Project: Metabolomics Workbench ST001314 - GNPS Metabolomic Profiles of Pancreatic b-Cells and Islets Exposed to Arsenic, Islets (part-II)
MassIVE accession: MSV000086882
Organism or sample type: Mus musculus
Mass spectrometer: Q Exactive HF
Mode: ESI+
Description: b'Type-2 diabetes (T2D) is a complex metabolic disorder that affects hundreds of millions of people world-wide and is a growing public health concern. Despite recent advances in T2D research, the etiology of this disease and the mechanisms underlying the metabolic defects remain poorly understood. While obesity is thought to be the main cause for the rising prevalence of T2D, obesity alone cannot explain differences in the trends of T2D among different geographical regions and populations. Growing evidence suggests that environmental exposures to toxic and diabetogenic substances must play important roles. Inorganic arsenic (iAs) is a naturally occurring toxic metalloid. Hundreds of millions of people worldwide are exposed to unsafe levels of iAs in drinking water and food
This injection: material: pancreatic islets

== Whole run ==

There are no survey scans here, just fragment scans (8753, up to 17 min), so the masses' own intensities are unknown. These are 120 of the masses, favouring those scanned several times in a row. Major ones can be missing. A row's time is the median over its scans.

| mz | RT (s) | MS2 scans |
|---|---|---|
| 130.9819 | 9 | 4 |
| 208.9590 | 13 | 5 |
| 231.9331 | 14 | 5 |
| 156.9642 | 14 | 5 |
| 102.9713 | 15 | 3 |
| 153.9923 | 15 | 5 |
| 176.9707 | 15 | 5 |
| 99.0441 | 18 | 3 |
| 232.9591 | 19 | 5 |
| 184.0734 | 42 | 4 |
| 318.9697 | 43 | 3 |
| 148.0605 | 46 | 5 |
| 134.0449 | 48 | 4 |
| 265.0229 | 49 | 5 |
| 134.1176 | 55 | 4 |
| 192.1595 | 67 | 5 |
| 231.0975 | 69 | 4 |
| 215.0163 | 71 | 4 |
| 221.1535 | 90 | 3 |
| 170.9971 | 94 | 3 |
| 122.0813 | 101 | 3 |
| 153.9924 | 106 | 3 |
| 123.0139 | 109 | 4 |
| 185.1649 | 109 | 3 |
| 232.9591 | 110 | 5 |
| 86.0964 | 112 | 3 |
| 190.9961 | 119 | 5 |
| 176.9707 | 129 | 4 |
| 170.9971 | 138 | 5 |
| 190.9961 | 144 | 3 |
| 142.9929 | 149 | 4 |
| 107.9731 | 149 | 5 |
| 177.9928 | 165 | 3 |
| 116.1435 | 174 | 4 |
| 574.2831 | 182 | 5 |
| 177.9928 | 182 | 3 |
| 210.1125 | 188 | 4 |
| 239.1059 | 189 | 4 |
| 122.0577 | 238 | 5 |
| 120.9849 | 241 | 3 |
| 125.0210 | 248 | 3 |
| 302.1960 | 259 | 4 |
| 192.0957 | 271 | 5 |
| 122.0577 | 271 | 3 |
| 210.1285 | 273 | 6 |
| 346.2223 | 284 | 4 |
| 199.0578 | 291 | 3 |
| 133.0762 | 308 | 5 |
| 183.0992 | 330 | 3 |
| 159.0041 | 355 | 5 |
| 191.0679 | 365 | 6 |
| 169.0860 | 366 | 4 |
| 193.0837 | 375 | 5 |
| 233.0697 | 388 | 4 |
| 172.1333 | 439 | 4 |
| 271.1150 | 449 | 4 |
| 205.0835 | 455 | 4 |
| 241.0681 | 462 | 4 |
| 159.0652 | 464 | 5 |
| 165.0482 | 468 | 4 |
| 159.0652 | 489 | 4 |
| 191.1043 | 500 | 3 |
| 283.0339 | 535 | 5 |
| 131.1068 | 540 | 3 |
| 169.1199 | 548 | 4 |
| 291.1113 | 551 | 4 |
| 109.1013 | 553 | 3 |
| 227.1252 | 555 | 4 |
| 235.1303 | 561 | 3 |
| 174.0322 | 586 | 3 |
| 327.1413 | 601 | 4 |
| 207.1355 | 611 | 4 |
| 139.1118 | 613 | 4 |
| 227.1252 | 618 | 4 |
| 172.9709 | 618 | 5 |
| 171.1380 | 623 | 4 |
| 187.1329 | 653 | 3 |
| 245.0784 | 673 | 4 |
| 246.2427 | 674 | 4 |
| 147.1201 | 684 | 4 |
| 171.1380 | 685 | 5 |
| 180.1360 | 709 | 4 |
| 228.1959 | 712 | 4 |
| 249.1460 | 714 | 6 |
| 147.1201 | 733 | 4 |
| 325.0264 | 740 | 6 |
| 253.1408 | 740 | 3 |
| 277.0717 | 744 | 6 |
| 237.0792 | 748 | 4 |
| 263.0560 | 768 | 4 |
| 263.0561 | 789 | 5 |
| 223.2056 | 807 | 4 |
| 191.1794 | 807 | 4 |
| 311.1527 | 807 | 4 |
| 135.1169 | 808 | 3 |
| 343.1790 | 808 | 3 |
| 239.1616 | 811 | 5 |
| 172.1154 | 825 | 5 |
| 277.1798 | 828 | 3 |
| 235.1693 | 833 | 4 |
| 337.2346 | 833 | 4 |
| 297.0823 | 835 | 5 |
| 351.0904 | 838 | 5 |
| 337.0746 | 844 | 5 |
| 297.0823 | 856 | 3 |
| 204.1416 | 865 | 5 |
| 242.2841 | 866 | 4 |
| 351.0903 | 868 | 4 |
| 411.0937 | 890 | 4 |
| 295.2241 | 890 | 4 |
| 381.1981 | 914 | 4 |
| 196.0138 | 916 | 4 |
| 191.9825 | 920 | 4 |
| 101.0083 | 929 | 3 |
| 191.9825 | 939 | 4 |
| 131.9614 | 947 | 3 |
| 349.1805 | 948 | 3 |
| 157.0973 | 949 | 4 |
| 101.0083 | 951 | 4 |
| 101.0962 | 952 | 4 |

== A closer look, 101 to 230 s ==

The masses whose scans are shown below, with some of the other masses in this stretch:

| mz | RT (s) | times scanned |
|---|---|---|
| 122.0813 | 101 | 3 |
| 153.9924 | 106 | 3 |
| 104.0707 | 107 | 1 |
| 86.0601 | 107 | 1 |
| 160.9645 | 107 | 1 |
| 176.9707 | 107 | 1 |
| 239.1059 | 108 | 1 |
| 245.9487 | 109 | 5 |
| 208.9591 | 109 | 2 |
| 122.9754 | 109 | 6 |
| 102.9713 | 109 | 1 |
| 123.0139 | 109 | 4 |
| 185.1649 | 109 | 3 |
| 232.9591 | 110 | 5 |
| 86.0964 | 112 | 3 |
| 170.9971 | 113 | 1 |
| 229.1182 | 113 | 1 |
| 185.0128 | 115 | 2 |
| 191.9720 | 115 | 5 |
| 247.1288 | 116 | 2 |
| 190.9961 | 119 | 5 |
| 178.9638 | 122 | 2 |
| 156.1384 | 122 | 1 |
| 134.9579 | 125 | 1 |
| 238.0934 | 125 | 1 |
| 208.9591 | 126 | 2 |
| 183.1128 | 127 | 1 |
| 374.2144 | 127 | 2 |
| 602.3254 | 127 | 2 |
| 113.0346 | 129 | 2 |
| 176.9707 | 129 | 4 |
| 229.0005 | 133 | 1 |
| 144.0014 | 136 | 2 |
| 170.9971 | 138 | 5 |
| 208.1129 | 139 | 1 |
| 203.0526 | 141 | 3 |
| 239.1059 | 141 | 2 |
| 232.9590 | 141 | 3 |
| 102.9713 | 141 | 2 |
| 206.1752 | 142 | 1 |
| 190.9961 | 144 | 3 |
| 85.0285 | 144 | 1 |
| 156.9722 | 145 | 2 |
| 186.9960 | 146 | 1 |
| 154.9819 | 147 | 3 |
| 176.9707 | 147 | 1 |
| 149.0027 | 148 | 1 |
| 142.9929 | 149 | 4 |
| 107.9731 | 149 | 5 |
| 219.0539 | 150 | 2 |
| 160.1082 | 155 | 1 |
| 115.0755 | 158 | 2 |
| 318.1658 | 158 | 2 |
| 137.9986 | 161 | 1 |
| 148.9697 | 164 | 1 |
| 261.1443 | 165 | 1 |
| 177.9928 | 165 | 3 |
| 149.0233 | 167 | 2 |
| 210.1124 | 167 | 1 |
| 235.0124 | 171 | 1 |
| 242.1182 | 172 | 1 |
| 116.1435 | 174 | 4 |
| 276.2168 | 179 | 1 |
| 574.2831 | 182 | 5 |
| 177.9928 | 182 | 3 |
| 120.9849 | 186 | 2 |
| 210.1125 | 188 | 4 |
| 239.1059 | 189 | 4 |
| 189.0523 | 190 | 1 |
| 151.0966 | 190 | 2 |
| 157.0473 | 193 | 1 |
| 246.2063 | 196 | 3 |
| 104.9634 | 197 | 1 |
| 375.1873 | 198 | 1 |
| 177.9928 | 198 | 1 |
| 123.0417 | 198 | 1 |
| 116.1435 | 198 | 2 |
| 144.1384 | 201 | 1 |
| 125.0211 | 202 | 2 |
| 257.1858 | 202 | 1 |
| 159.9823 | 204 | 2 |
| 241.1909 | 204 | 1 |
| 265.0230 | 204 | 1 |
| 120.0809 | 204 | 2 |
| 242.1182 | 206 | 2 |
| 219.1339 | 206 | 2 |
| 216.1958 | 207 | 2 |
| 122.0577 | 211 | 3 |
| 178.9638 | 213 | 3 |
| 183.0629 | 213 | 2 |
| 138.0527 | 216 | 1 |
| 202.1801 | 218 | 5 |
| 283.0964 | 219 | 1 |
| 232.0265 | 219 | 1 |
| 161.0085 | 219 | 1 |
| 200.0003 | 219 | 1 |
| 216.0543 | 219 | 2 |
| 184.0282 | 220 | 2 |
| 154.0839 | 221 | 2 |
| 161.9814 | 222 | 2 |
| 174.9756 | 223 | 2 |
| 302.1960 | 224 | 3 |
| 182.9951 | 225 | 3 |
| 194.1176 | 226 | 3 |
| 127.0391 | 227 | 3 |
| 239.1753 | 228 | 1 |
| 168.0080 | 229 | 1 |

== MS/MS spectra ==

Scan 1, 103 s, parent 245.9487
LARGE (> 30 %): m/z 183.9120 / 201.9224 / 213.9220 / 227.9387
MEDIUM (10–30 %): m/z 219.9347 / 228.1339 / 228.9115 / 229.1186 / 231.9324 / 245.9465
Reads as inorganic or metal-containing ion.

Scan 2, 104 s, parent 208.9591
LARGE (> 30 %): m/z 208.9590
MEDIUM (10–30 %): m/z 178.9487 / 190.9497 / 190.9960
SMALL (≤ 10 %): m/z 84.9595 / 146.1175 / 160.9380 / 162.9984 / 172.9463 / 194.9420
Reads as inorganic or metal-containing ion.

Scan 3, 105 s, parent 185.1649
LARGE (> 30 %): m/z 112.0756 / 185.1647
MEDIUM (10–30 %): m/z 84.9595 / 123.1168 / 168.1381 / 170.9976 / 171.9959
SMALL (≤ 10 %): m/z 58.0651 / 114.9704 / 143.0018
Ion formula C10H21N2O+; adduct and structure open.
Assigned peaks: m/z 185.1647 precursor; m/z 168.1381 C10H18NO+ loss of NH3; m/z 123.1168 C9H15+ loss of CH6N2O; m/z 112.0756 C6H10NO+ loss of C4H11N; m/z 58.0651 C3H8N+

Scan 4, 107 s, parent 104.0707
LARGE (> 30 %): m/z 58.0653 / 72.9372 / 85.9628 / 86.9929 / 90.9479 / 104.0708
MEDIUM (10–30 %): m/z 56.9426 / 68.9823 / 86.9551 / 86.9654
Ion C4H10NO2+, likely [M+H]+ of C4H9NO2; structure open. Some main peaks are unassigned, so the spectrum may be mixed.

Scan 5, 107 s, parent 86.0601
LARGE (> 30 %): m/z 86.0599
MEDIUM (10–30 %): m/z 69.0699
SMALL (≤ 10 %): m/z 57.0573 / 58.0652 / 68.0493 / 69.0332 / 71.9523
Ion C4H8NO+, likely [M+H]+ of C4H7NO; structure open.

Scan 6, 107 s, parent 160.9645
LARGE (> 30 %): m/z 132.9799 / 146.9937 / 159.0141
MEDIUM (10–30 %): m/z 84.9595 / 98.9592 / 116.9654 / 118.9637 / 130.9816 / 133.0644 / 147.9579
Reads as inorganic or metal-containing ion.

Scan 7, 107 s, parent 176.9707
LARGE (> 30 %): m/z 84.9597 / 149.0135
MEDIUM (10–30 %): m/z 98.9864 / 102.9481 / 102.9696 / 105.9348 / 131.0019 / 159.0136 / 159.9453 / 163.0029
Reads as inorganic or metal-containing ion.

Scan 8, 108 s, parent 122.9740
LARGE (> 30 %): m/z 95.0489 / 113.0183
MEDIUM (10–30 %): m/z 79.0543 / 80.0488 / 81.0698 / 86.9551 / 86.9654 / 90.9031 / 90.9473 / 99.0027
Precursor loses CH4O to 90.9473.

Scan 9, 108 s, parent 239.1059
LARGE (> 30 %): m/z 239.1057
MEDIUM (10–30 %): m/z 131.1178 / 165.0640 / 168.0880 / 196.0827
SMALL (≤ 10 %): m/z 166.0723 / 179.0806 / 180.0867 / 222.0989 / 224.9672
Ion formula C8H19N2O4S+; adduct and structure open. This scan alone may not settle the call.

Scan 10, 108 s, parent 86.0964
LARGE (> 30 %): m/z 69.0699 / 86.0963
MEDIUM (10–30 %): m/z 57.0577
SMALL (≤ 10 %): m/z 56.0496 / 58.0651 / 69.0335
Ion formula C5H12N+; adduct and structure open.
Assigned peaks: m/z 86.0963 precursor; m/z 69.0699 C5H9+ loss of NH3; m/z 58.0651 C3H8N+ loss of C2H4; m/z 56.0496 C3H6N+ loss of C2H6

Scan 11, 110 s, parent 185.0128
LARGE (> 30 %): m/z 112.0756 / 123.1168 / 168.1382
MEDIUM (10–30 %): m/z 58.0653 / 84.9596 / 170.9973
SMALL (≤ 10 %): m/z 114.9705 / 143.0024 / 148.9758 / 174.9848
Reads as inorganic or metal-containing ion. This scan alone may not settle the call.

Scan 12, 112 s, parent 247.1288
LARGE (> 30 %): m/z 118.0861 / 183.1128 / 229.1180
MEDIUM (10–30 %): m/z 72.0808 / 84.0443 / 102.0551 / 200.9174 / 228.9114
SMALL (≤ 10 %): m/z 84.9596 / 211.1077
Tentatively H-glu-val-oh, CC(C)C(NC(=O)C(N)CCC(=O)O)C(=O)O or a related isomer (C10H18N2O5, [M+H]+).
Assigned peaks: m/z 229.1180 C10H17N2O4+ loss of H2O; m/z 211.1077 C10H15N2O3+ loss of 2 H2O; m/z 183.1128 C9H15N2O2+ loss of CH2O2 + H2O; m/z 118.0861 C5H12NO2+; m/z 102.0551 C4H8NO2+; m/z 84.0443 C4H6NO+; m/z 72.0808 C4H10N+

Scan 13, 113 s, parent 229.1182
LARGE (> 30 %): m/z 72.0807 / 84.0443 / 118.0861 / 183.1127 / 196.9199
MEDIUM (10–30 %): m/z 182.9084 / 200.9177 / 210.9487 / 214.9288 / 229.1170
Comes out with scan 12, and the two masses fit one molecule, C10H18N2O5, as [M+H]+ there and [M+H-H2O]+ here. So this ion is probably C10H17N2O4+.
Assigned peaks: m/z 229.1170 precursor; m/z 183.1127 C9H15N2O2+ loss of CH2O2; m/z 118.0861 C5H12NO2+; m/z 84.0443 C4H6NO+; m/z 72.0807 C4H10N+
Chance of each structure: Pyroglutamylvaline, CC(C)C(NC(=O)C1CCC(=O)N1)C(=O)O as [M+H]+ 0.18; H-glu-val-oh, CC(C)C(NC(=O)C(N)CCC(=O)O)C(=O)O as [M+H-H2O]+ 0.05; not listed 0.77

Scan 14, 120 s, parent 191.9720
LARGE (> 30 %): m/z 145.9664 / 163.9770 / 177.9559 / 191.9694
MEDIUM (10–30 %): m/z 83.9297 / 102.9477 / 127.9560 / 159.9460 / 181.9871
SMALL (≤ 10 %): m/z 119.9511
Reads as inorganic or metal-containing ion.

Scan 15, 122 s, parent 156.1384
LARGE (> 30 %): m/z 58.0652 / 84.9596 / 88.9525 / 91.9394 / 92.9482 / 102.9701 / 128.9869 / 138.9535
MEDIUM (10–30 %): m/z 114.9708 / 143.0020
Best ion formula, uncertain: C9H18NO+. Some main peaks are unassigned, so the spectrum may be mixed.

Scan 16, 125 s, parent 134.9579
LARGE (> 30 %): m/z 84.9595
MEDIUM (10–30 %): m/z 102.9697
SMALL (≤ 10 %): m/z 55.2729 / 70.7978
Reads as inorganic or metal-containing ion. This scan alone may not settle the call.

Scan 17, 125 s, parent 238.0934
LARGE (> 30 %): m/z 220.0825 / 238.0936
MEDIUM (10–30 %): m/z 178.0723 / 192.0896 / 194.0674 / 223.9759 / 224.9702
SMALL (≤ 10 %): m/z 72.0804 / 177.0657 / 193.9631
Ion C9H12N5O3+, likely [M+H]+ of C9H11N5O3; structure open.

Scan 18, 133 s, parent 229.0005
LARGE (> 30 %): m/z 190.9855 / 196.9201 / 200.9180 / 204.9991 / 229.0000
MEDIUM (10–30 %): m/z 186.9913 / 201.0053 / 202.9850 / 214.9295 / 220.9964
Reads as inorganic or metal-containing ion.

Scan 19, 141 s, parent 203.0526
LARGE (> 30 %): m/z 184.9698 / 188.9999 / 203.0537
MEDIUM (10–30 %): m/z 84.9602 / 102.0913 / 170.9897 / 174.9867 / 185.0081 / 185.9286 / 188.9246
Reads as calcium adduct ion (CaC6H15N2OS+).

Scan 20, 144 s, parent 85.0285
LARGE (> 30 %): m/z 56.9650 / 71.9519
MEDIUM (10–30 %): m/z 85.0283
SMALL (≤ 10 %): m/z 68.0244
Ion formula C4H5O2+; adduct and structure open. This scan alone may not settle the call.

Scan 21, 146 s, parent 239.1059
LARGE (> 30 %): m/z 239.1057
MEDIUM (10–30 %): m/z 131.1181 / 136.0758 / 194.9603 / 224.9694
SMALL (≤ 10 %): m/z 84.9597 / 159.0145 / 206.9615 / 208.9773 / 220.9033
Ion formula C8H19N2O4S+; adduct and structure open.

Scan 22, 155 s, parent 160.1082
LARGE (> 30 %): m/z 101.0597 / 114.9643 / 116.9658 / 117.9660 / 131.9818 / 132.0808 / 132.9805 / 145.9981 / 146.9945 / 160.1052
Unknown.

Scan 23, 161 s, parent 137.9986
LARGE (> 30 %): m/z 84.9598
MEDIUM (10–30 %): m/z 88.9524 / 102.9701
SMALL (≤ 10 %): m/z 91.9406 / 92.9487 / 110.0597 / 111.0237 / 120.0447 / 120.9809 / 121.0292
Reads as inorganic or metal-containing ion.

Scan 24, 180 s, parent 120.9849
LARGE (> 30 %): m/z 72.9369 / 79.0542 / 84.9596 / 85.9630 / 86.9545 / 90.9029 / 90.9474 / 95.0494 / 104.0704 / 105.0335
No annotation.

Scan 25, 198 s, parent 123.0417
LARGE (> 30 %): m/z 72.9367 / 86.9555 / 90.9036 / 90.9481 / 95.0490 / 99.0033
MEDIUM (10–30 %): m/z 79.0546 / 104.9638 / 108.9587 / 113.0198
Best ion formula, uncertain: C5H8NaO2+. This ion alone may not settle the call.

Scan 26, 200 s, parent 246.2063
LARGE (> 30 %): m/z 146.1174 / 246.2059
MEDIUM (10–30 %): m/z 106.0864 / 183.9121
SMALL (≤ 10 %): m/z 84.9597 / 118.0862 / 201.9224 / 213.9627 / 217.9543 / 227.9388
Ion C13H28NO3+, likely [M+H]+ of C13H27NO3; structure open.

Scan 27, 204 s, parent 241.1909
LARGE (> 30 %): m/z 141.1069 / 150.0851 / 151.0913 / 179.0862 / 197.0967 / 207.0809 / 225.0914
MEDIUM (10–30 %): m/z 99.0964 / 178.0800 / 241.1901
Not annotated.

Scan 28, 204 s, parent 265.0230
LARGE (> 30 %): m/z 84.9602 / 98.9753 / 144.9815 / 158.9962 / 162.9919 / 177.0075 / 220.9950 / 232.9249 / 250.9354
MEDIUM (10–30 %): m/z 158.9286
Precursor loses C6H12O6 to 84.9602.

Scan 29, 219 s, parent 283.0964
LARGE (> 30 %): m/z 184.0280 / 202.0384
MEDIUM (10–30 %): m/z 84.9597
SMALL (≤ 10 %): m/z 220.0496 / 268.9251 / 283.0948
Reads as calcium adduct ion (CaC11H19N2O4+).

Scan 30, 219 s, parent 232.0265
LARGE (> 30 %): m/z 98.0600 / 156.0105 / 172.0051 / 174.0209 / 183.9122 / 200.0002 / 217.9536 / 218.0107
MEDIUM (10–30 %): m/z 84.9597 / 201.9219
Reads as iron adduct ion (FeC8H13N2ONa+).

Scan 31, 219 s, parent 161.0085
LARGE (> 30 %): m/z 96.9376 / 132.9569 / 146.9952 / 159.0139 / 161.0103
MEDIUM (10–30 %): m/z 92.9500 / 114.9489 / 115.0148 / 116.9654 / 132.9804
Unassigned.

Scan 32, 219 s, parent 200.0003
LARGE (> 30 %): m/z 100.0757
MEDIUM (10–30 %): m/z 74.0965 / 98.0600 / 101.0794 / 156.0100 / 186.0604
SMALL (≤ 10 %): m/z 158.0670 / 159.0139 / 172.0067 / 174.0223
Precursor loses CO2 to 156.0100.

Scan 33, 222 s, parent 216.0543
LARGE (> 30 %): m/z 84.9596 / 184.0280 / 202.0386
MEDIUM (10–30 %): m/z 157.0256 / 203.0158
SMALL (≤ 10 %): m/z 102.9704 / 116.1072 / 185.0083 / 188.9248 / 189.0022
Precursor loses CH4O to 184.0280.

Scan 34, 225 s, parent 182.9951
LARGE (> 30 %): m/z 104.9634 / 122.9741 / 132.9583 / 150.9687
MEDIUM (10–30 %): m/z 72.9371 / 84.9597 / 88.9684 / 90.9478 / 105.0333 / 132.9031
Reads as inorganic or metal-containing ion.

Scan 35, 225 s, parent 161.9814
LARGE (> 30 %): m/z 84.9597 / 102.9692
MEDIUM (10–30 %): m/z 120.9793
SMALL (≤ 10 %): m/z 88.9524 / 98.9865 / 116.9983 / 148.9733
Reads as inorganic or metal-containing ion.

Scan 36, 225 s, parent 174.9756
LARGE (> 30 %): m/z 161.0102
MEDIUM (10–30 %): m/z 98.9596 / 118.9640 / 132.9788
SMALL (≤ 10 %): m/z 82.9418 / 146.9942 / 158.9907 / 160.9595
Reads as inorganic or metal-containing ion.

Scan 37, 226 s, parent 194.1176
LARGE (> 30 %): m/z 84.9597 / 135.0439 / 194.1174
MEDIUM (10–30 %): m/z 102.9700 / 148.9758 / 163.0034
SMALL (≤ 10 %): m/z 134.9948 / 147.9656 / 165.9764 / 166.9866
Best ion formula, uncertain: C11H16NO2+. This spectrum alone may not be enough to confirm it. Some main peaks are unassigned, so the spectrum may be mixed.

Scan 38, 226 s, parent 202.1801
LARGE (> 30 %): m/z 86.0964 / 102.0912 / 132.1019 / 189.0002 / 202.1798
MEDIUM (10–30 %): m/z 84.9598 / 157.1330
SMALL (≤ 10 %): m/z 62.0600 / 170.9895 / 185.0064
Ion C11H24NO2+, likely [M+H]+ of C11H23NO2; structure open.
Assigned peaks: m/z 202.1798 precursor; m/z 132.1019 C6H14NO2+ loss of C5H10; m/z 102.0912 C5H12NO+; m/z 86.0964 C5H12N+; m/z 62.0600 C2H8NO+
Chance of each structure for C11H23NO2 [M+H]+: 4-methyl-2-(pentan-2-ylamino)pentanoic acid, CCCC(C)NC(CC(C)C)C(=O)O 0.22; 3-methyl-2-(pentan-2-ylamino)pentanoic acid, CCCC(C)NC(C(=O)O)C(C)CC 0.03; not listed 0.75

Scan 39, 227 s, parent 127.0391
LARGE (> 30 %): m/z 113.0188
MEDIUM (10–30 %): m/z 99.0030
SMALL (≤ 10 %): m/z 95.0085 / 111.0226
Best ion formula, uncertain: C6H7O3+. Some main peaks are unassigned, so the spectrum may be mixed.

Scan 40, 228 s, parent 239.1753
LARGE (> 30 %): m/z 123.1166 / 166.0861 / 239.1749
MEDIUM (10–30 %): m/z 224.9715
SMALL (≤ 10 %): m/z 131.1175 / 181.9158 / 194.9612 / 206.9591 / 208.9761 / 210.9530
Ion C13H23N2O2+, likely [M+H]+ of C13H22N2O2; structure open.
Assigned peaks: m/z 239.1749 precursor; m/z 166.0861 C9H12NO2+ loss of C4H11N; m/z 131.1175 C6H15N2O+; m/z 123.1166 C9H15+
Chance of each structure for C13H22N2O2 [M+H]+: 1-(2,2,6,6-tetramethylpiperidin-4-yl)pyrrolidine-2,5-dione, CC1(C)CC(N2C(=O)CCC2=O)CC(C)(C)N1 0.24; 1-(2,2,6,6-tetramethylpiperidin-4-yl)pyrrolidine-2,4-dione, CC1(C)CC(N2CC(=O)CC2=O)CC(C)(C)N1 0.16; 3-(2,2,6,6-tetramethylpiperidin-4-yl)pyrrolidine-2,5-dione, CC1(C)CC(C2CC(=O)NC2=O)CC(C)(C)N1 0.06; not listed 0.54

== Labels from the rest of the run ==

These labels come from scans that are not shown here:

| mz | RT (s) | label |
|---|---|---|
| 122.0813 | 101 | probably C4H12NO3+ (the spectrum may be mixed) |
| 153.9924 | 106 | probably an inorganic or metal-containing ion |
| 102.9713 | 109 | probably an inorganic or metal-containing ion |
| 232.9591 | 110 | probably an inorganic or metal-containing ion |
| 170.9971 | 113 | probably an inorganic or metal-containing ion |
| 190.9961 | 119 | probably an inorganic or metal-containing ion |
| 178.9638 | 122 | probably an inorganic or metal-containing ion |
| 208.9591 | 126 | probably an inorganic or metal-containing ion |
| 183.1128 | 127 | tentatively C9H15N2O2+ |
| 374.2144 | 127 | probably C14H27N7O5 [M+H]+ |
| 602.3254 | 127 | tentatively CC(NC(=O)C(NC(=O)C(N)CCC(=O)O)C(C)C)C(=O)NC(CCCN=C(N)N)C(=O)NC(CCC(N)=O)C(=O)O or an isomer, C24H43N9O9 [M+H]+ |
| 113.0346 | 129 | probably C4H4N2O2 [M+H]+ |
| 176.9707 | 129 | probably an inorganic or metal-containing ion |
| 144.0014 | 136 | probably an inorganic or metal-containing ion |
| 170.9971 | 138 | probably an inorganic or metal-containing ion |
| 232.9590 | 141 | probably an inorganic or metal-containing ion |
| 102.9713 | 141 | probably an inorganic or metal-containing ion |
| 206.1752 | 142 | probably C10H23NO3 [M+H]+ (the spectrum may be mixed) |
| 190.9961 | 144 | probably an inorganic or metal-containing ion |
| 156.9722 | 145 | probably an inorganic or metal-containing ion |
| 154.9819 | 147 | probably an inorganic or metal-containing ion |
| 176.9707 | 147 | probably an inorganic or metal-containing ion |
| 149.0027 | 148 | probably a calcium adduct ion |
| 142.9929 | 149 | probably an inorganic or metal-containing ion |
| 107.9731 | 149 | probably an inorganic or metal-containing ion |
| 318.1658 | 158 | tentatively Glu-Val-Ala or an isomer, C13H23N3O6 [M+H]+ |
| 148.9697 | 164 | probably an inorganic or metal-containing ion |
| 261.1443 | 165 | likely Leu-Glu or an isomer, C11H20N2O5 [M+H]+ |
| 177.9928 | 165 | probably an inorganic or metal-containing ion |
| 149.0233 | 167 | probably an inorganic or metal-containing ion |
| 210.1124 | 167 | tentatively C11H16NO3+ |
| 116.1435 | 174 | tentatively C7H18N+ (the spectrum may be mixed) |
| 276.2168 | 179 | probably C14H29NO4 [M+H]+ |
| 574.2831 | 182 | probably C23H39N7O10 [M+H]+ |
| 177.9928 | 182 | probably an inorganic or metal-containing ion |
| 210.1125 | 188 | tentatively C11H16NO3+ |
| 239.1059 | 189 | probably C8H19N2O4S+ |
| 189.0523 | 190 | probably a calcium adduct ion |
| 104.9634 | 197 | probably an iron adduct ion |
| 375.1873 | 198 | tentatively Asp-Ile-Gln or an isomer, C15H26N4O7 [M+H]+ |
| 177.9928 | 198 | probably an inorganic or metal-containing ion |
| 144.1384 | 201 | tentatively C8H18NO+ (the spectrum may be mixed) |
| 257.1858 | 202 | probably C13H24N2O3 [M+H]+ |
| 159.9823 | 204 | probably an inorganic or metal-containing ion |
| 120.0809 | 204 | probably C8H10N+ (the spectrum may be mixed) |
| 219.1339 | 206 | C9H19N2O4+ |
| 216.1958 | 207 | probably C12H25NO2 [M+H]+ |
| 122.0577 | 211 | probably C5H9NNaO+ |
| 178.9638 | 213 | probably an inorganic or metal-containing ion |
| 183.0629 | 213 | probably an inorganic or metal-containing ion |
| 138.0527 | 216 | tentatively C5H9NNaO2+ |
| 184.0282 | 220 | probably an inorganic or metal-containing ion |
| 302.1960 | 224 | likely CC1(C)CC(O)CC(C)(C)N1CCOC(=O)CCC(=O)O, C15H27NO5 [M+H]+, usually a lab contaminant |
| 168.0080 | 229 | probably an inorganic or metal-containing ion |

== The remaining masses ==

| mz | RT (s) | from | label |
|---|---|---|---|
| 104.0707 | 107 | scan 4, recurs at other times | probably C4H9NO2 [M+H]+ (the spectrum may be mixed) (perhaps background, or a peak's tail) |
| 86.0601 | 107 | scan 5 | probably C4H7NO [M+H]+ |
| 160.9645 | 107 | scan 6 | probably an inorganic or metal-containing ion |
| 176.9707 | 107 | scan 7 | probably an inorganic or metal-containing ion |
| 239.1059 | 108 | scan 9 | probably C8H19N2O4S+ |
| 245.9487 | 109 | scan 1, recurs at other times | probably an inorganic or metal-containing ion (perhaps background, or a peak's tail) |
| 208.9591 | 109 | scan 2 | probably an inorganic or metal-containing ion |
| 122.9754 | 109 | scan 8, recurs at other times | unknown (perhaps background, or a peak's tail) |
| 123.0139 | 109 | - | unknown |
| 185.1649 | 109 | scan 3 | C10H21N2O+ |
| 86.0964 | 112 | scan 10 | C5H12N+ |
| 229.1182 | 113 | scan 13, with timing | probably [M+H-H2O]+ of the molecule that gives 247.1288 (tentatively H-glu-val-oh or an isomer) |
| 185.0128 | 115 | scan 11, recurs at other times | probably an inorganic or metal-containing ion (perhaps background, or a peak's tail) |
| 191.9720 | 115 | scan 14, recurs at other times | probably an inorganic or metal-containing ion (perhaps background, or a peak's tail) |
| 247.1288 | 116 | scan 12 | tentatively H-glu-val-oh or an isomer, C10H18N2O5 [M+H]+ |
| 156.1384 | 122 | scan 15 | tentatively C9H18NO+ (the spectrum may be mixed) |
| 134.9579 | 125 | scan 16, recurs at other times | probably an inorganic or metal-containing ion (perhaps background, or a peak's tail) |
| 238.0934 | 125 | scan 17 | probably C9H11N5O3 [M+H]+ |
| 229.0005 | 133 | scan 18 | probably an inorganic or metal-containing ion |
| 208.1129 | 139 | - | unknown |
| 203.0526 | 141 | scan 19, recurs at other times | probably a calcium adduct ion (perhaps background, or a peak's tail) |
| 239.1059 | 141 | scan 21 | probably C8H19N2O4S+ |
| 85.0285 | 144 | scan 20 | probably C4H5O2+ |
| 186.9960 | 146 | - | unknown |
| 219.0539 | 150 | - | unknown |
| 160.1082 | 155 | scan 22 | unknown |
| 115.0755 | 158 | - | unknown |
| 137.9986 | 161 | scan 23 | probably an inorganic or metal-containing ion |
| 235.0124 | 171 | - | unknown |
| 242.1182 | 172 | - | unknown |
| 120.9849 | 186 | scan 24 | unknown |
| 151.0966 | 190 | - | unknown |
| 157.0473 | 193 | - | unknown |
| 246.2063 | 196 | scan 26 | probably C13H27NO3 [M+H]+ |
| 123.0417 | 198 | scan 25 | tentatively C5H8NaO2+ |
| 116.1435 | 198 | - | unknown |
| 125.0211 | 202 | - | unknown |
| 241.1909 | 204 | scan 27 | unknown |
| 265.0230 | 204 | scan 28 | unknown |
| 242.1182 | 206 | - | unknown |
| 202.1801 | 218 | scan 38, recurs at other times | probably C11H23NO2 [M+H]+ (perhaps background, or a peak's tail) |
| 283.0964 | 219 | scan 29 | probably a calcium adduct ion |
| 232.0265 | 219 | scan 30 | probably an iron adduct ion |
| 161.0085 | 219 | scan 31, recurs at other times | unknown (perhaps background, or a peak's tail) |
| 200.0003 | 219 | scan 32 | unknown |
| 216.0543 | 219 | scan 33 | unknown |
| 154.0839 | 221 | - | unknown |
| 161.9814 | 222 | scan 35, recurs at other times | probably an inorganic or metal-containing ion (perhaps background, or a peak's tail) |
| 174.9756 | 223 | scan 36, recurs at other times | probably an inorganic or metal-containing ion (perhaps background, or a peak's tail) |
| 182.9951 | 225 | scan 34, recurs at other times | probably an inorganic or metal-containing ion (perhaps background, or a peak's tail) |
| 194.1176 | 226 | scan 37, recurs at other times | tentatively C11H16NO2+ (the spectrum may be mixed) (perhaps background, or a peak's tail) |
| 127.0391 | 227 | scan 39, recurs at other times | tentatively C6H7O3+ (the spectrum may be mixed) (perhaps background, or a peak's tail) |
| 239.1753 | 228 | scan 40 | probably C13H22N2O2 [M+H]+ |

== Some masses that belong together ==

- At 116 s, 2 masses probably come from one molecule, tentatively H-glu-val-oh or an isomer (C10H18N2O5): 247.1288 [M+H]+ and 229.1182 [M+H-H2O]+.